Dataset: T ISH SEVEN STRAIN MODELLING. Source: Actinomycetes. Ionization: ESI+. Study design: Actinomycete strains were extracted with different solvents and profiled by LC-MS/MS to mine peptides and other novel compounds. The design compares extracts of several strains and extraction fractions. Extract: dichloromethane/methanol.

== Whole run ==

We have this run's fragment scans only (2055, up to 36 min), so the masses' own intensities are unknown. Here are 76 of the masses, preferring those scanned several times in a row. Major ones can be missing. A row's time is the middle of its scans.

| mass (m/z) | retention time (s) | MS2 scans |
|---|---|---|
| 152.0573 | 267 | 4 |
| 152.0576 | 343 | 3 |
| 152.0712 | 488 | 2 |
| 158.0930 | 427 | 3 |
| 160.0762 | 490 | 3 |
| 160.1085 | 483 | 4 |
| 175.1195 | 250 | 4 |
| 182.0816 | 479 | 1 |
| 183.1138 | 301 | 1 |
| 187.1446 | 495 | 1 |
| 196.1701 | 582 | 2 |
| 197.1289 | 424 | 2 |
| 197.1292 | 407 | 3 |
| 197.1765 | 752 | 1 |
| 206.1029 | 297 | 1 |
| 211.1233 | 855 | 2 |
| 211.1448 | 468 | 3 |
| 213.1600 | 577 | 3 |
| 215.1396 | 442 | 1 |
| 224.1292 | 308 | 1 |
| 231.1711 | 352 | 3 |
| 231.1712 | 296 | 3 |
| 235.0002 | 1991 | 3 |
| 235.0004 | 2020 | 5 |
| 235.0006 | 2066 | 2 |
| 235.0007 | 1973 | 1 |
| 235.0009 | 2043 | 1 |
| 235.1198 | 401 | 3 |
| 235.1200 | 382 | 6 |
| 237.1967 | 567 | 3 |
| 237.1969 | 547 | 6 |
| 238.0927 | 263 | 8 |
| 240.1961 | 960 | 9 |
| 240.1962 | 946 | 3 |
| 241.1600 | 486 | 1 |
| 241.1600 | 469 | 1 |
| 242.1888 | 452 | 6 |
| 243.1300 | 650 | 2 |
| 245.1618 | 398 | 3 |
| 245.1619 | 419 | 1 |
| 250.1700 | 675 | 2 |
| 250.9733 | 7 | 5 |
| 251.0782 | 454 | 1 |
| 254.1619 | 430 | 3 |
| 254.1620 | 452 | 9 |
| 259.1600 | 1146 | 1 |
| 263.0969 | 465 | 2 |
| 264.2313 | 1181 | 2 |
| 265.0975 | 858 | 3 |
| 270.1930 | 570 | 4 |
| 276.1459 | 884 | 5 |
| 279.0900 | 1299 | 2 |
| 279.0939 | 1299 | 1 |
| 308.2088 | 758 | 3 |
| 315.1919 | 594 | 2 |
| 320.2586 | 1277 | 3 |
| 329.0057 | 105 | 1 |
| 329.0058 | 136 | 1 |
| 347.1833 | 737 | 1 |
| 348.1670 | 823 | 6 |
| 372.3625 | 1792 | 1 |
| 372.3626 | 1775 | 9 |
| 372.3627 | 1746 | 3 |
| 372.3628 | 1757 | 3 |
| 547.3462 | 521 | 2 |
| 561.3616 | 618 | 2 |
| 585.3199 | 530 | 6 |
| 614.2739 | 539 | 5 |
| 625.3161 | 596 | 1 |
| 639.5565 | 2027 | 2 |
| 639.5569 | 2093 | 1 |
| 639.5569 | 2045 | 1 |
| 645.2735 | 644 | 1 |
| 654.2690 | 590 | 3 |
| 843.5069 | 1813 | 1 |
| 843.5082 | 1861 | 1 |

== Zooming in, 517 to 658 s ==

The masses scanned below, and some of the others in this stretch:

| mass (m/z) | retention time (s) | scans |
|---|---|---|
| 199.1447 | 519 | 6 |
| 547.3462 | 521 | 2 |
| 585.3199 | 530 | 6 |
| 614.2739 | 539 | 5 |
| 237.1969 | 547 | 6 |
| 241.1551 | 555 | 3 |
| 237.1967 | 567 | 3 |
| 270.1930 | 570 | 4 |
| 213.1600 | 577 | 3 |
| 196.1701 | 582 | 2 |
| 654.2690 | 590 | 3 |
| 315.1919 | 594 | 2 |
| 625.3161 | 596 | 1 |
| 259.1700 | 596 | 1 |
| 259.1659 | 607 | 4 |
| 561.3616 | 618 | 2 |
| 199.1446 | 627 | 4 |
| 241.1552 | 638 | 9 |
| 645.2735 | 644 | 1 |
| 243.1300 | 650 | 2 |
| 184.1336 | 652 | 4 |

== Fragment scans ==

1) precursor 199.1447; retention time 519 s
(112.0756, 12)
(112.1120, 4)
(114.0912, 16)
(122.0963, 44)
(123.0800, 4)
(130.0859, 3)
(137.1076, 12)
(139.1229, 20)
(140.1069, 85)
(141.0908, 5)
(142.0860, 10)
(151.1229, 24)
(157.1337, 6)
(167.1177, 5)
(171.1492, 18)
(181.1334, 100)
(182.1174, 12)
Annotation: The ion is C10H19N2O2+.
Annotated peaks:
  m/z 171.1492 C9H19N2O+
  m/z 167.1177 C9H15N2O+
  m/z 157.1337 C8H17N2O+
  m/z 151.1229 C9H15N2+
  m/z 142.0860 C7H12NO2+
  m/z 141.0908 C8H13O2+
  m/z 139.1229 C8H15N2+
  m/z 137.1076 C8H13N2+
  m/z 123.0800 C8H11O+
  m/z 122.0963 C8H12N+
  m/z 114.0912 C6H12NO+
  m/z 112.1120 C7H14N+
  m/z 112.0756 C6H10NO+

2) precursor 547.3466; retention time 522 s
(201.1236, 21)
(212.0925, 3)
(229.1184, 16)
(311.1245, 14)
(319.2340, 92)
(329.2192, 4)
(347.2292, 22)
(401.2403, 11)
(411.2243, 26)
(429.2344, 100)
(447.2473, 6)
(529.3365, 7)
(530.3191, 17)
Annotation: C24H47N6O8+; most likely C24H46N6O8 as [M+H]+. No structure assigned.
Annotated peaks:
  m/z 530.3191 C24H44N5O8+
  m/z 529.3365 C24H45N6O7+
  m/z 429.2344 C19H33N4O7+
  m/z 347.2292 C15H31N4O5+
  m/z 319.2340 C14H31N4O4+
  m/z 201.1236 C9H17N2O3+
Ranked candidates for C24H46N6O8 [M+H]+:
  NCCCCCN(O)C(=O)CCC(=O)NCCCCCN(O)C(=O)CCC(=O)NCCCCCN(O)C=O, p=0.20
  CC(=O)N(O)CCCCN=C(O)CCC(=O)N(O)CCCCCN=C(O)CCC(=O)N(O)CCCCCN, p=0.12
  NCCCCCN(O)C(=O)CCC(=O)NCCCCCN(O)C(=O)CCC(=O)NCCCCCC[N+](=O)[O-] (in silico), p=0.04
  not listed, p=0.64

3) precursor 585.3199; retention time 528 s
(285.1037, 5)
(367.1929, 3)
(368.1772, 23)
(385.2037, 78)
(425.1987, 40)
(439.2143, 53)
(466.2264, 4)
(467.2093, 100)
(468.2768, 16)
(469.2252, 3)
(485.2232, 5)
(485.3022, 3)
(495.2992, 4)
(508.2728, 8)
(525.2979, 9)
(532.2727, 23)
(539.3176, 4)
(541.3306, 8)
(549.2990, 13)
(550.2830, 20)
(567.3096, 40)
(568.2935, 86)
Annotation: Losses from the precursor: NH3 to 568.2935, H2O to 567.3096, H2O + NH3 to 550.2830, 2 H2O to 549.2990. Ranked ion formulas (unconfirmed): C25H49N2O13+ 0.43; C38H41N4O2+ 0.24; C29H49N2O8S+ 0.15.

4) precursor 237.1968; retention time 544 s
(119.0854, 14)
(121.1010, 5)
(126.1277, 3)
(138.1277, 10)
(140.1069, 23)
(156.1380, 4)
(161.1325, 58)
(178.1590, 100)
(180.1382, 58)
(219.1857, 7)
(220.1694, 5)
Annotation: Best ion formula, uncertain: C14H25N2O+.
Annotated peaks:
  m/z 220.1694 C14H22NO+
  m/z 219.1857 C14H23N2+
  m/z 180.1382 C11H18NO+
  m/z 178.1590 C12H20N+
  m/z 161.1325 C12H17+
  m/z 156.1380 C9H18NO+
  m/z 138.1277 C9H16N+
  m/z 121.1010 C9H13+
  m/z 119.0854 C9H11+

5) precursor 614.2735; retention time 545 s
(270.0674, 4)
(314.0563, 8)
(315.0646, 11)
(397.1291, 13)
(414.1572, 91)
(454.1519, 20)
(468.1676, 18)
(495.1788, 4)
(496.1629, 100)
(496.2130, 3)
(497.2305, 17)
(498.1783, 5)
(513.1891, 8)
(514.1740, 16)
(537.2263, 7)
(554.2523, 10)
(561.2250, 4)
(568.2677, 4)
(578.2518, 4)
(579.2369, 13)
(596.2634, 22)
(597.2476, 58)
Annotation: Losses from the precursor: NH3 to 597.2476, H2O to 596.2634, H2O + NH3 to 579.2369. Ranked ion formulas (unconfirmed): C36H40NO8+ 0.65; C31H40N3O10+ 0.15. Under C36H40NO8+: peaks explained: 597.2476 C36H37O8+, 596.2634 C36H38NO7+, 579.2369 C36H35O7+, 554.2523 C34H36NO6+, 537.2263 C34H33O6+, 513.1891 C31H29O7+, 497.2305 C32H33O5+, 495.1788 C31H27O6+, 468.1676 C25H26NO8+, 454.1519 C24H24NO8+, 414.1572 C22H24NO7+, 397.1291 C22H21O7+, 315.0646 C20H11O4+.

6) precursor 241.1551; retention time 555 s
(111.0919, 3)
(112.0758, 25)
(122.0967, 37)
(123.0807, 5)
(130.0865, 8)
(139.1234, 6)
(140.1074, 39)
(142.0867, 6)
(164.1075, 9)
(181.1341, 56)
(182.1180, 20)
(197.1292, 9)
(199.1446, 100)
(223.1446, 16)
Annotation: C12H21N2O3+; most likely C12H20N2O3 as [M+H]+. No structure assigned.
Annotated peaks:
  m/z 223.1446 C12H19N2O2+
  m/z 199.1446 C10H19N2O2+
  m/z 197.1292 C10H17N2O2+
  m/z 164.1075 C10H14NO+
  m/z 142.0867 C7H12NO2+
  m/z 139.1234 C8H15N2+
  m/z 130.0865 C6H12NO2+
  m/z 123.0807 C8H11O+
  m/z 122.0967 C8H12N+
  m/z 112.0758 C6H10NO+

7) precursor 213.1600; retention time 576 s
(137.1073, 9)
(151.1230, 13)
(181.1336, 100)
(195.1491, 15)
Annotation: C11H21N2O2+; most likely C11H20N2O2 as [M+H]+. No structure assigned.
Annotated peaks:
  m/z 195.1491 C11H19N2O+
  m/z 151.1230 C9H15N2+
  m/z 137.1073 C8H13N2+

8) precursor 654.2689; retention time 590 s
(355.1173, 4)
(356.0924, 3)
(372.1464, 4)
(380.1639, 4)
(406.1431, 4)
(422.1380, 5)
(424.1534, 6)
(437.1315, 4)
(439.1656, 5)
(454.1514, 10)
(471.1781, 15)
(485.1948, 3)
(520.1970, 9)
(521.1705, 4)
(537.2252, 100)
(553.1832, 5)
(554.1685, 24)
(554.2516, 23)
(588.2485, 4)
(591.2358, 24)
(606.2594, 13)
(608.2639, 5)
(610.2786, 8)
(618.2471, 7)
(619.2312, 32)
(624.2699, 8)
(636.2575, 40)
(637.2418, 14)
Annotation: Losses from the precursor: NH3 to 637.2418, H2O to 636.2575, H2O + NH3 to 619.2312. Ranked ion formulas (unconfirmed): C38H40NO9+ 0.59; C26H44N3O16+ 0.31. Under C38H40NO9+: peaks explained: 637.2418 C38H37O9+, 636.2575 C38H38NO8+, 619.2312 C38H35O8+, 618.2471 C38H36NO7+, 610.2786 C37H40NO7+, 608.2639 C37H38NO7+, 591.2358 C37H35O7+, 554.2516 C34H36NO6+, 553.1832 C33H29O8+, 537.2252 C34H33O6+, 521.1705 C36H25O4+, 520.1970 C29H30NO8+, 471.1781 C29H27O6+, 454.1514 C24H24NO8+, 424.1534 C27H22NO4+, 422.1380 C27H20NO4+, 355.1173 C20H19O6+.

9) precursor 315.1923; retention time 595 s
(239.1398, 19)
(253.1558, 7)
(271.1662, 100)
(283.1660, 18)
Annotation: Losses from the precursor: CH4O to 283.1660. Ranked ion formulas (unconfirmed): C15H27N2O5+ 0.78. Top candidate: [M+H]+ of C15H26N2O5. Under C15H27N2O5+: peaks explained: 283.1660 C14H23N2O4+, 271.1662 C13H23N2O4+, 253.1558 C13H21N2O3+, 239.1398 C12H19N2O3+.

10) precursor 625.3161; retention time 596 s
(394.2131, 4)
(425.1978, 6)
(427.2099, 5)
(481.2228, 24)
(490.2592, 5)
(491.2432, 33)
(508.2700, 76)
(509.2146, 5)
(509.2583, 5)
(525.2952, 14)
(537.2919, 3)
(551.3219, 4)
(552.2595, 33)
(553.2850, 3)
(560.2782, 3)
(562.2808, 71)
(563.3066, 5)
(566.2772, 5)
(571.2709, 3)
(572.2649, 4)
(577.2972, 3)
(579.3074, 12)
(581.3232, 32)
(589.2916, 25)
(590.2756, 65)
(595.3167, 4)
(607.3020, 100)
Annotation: Losses from the precursor: H2O to 607.3020, H2O + NH3 to 590.2756, 2 H2O to 589.2916, CO2 to 581.3232. Ranked ion formulas (unconfirmed): C34H45N2O9+ 0.14.

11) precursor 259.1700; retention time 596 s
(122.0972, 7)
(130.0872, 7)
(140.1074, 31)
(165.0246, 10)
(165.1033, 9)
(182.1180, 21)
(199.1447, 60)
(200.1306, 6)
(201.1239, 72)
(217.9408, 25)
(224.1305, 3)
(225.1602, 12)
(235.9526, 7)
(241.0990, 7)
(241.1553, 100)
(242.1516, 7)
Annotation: Fragments with one fitting formula: 122.0972 C8H12N+.

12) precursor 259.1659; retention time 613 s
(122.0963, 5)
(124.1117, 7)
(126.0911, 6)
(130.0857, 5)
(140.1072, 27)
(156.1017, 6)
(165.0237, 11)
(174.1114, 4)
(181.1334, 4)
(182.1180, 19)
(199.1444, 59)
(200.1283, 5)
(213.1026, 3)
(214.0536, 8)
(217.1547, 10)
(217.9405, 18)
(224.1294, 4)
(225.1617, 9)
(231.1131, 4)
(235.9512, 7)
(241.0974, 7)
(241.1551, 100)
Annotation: C12H23N2O4+; most likely C12H22N2O4 as [M+H]+. No structure assigned.
Annotated peaks:
  m/z 241.1551 C12H21N2O3+
  m/z 217.1547 C10H21N2O3+
  m/z 200.1283 C10H18NO3+
  m/z 199.1444 C10H19N2O2+
  m/z 174.1114 C8H16NO3+
  m/z 156.1017 C8H14NO2+
  m/z 130.0857 C6H12NO2+
  m/z 126.0911 C7H12NO+
  m/z 124.1117 C8H14N+
  m/z 122.0963 C8H12N+

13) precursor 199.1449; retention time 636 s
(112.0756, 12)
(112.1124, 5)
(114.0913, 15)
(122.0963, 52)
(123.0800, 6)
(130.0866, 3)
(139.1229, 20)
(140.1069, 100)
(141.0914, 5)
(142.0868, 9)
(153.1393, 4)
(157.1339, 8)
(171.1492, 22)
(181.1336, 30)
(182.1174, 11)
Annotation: The ion is C10H19N2O2+.
Annotated peaks:
  m/z 171.1492 C9H19N2O+
  m/z 157.1339 C8H17N2O+
  m/z 142.0868 C7H12NO2+
  m/z 141.0914 C8H13O2+
  m/z 139.1229 C8H15N2+
  m/z 123.0800 C8H11O+
  m/z 122.0963 C8H12N+
  m/z 114.0913 C6H12NO+
  m/z 112.1124 C7H14N+
  m/z 112.0756 C6H10NO+

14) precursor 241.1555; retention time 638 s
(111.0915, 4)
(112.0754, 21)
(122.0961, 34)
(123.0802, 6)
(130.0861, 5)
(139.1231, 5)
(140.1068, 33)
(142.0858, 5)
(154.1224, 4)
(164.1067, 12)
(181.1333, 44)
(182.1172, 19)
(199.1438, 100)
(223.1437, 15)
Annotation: The ion is C12H21N2O3+.
Annotated peaks:
  m/z 223.1437 C12H19N2O2+
  m/z 199.1438 C10H19N2O2+
  m/z 164.1067 C10H14NO+
  m/z 142.0858 C7H12NO2+
  m/z 139.1231 C8H15N2+
  m/z 130.0861 C6H12NO2+
  m/z 123.0802 C8H11O+
  m/z 122.0961 C8H12N+
  m/z 112.0754 C6H10NO+

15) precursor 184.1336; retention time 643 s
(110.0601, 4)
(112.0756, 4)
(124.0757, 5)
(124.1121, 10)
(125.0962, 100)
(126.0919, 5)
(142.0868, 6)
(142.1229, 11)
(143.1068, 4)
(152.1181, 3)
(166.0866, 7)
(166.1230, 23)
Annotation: The ion is C10H18NO2+.
Annotated peaks:
  m/z 166.1230 C10H16NO+
  m/z 142.1229 C8H16NO+
  m/z 142.0868 C7H12NO2+
  m/z 126.0919 C7H12NO+
  m/z 125.0962 C8H13O+
  m/z 124.1121 C8H14N+
  m/z 124.0757 C7H10NO+
  m/z 110.0601 C6H8NO+

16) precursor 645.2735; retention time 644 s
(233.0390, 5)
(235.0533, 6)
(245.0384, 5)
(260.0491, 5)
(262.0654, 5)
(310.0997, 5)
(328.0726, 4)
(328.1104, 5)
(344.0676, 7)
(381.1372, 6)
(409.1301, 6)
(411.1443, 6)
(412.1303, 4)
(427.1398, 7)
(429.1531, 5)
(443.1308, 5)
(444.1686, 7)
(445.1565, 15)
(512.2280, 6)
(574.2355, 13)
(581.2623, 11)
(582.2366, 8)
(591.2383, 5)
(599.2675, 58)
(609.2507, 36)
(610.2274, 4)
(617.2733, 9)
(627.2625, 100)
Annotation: Best ion formula, uncertain: C35H41N4O6S+.
Annotated peaks:
  m/z 627.2625 C35H39N4O5S+
  m/z 617.2733 C34H41N4O5S+
  m/z 609.2507 C35H37N4O4S+
  m/z 599.2675 C34H39N4O4S+
  m/z 582.2366 C34H36N3O4S+
  m/z 574.2355 C32H36N3O5S+
  m/z 310.0997 C17H16N3OS+

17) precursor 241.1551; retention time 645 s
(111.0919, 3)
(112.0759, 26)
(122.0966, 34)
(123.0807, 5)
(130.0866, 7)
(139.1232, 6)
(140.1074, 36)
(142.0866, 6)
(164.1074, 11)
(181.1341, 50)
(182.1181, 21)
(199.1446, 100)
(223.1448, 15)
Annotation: The ion is C12H21N2O3+.
Annotated peaks:
  m/z 223.1448 C12H19N2O2+
  m/z 199.1446 C10H19N2O2+
  m/z 164.1074 C10H14NO+
  m/z 142.0866 C7H12NO2+
  m/z 139.1232 C8H15N2+
  m/z 130.0866 C6H12NO2+
  m/z 123.0807 C8H11O+
  m/z 122.0966 C8H12N+
  m/z 112.0759 C6H10NO+

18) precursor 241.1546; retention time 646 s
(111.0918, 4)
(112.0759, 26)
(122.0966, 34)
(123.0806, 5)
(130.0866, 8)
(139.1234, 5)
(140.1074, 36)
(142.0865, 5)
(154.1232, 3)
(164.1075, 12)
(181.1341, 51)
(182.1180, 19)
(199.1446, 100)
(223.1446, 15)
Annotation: The ion is C12H21N2O3+.
Annotated peaks:
  m/z 223.1446 C12H19N2O2+
  m/z 199.1446 C10H19N2O2+
  m/z 164.1075 C10H14NO+
  m/z 142.0865 C7H12NO2+
  m/z 139.1234 C8H15N2+
  m/z 130.0866 C6H12NO2+
  m/z 123.0806 C8H11O+
  m/z 122.0966 C8H12N+
  m/z 112.0759 C6H10NO+

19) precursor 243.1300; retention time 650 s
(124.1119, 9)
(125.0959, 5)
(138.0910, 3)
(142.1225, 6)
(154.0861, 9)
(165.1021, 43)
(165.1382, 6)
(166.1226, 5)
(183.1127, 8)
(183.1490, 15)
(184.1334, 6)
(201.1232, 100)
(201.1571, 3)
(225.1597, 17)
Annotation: No annotation.

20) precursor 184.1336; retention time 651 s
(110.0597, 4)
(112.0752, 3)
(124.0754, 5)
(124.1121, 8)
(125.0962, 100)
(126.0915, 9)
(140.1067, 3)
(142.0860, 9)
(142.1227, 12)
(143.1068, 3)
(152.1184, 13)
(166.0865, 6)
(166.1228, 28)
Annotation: C10H18NO2+; most likely C10H17NO2 as [M+H]+. No structure assigned.
Annotated peaks:
  m/z 166.1228 C10H16NO+
  m/z 142.1227 C8H16NO+
  m/z 142.0860 C7H12NO2+
  m/z 126.0915 C7H12NO+
  m/z 125.0962 C8H13O+
  m/z 124.1121 C8H14N+
  m/z 124.0754 C7H10NO+

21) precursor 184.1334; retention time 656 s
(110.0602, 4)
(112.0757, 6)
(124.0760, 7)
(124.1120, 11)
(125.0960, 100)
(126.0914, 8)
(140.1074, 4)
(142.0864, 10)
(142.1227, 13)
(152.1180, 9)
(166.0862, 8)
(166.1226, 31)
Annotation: C10H18NO2+; most likely C10H17NO2 as [M+H]+. No structure assigned.
Annotated peaks:
  m/z 166.1226 C10H16NO+
  m/z 142.1227 C8H16NO+
  m/z 142.0864 C7H12NO2+
  m/z 126.0914 C7H12NO+
  m/z 125.0960 C8H13O+
  m/z 124.1120 C8H14N+
  m/z 124.0760 C7H10NO+
  m/z 112.0757 C6H10NO+
  m/z 110.0602 C6H8NO+

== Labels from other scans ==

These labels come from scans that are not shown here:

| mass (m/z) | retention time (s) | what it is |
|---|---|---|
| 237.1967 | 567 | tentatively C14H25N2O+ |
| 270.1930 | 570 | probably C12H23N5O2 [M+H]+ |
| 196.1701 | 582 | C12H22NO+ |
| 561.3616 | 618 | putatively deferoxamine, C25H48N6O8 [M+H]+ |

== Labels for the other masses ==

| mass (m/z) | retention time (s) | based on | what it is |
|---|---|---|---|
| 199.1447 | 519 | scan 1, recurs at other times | C10H19N2O2+ (perhaps background, or a peak's tail) |
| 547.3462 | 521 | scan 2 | probably C24H46N6O8 [M+H]+ |
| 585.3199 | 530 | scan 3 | unassigned |
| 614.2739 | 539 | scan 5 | unassigned |
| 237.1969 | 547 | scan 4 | tentatively C14H25N2O+ |
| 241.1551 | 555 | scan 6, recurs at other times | probably C12H20N2O3 [M+H]+ (perhaps background, or a peak's tail) |
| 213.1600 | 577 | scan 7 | probably C11H20N2O2 [M+H]+ |
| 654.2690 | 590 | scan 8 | unassigned |
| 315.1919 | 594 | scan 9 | unassigned |
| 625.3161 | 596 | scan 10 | unassigned |
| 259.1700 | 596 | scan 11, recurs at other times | unassigned (perhaps background, or a peak's tail) |
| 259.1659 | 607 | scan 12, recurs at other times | probably C12H22N2O4 [M+H]+ (perhaps background, or a peak's tail) |
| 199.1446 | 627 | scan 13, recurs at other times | C10H19N2O2+ (perhaps background, or a peak's tail) |
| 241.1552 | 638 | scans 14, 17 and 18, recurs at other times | C12H21N2O3+ (perhaps background, or a peak's tail) |
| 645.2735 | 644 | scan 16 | tentatively C35H41N4O6S+ |
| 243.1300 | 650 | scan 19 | unassigned |
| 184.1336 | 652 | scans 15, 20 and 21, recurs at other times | probably C10H17NO2 [M+H]+ (perhaps background, or a peak's tail) |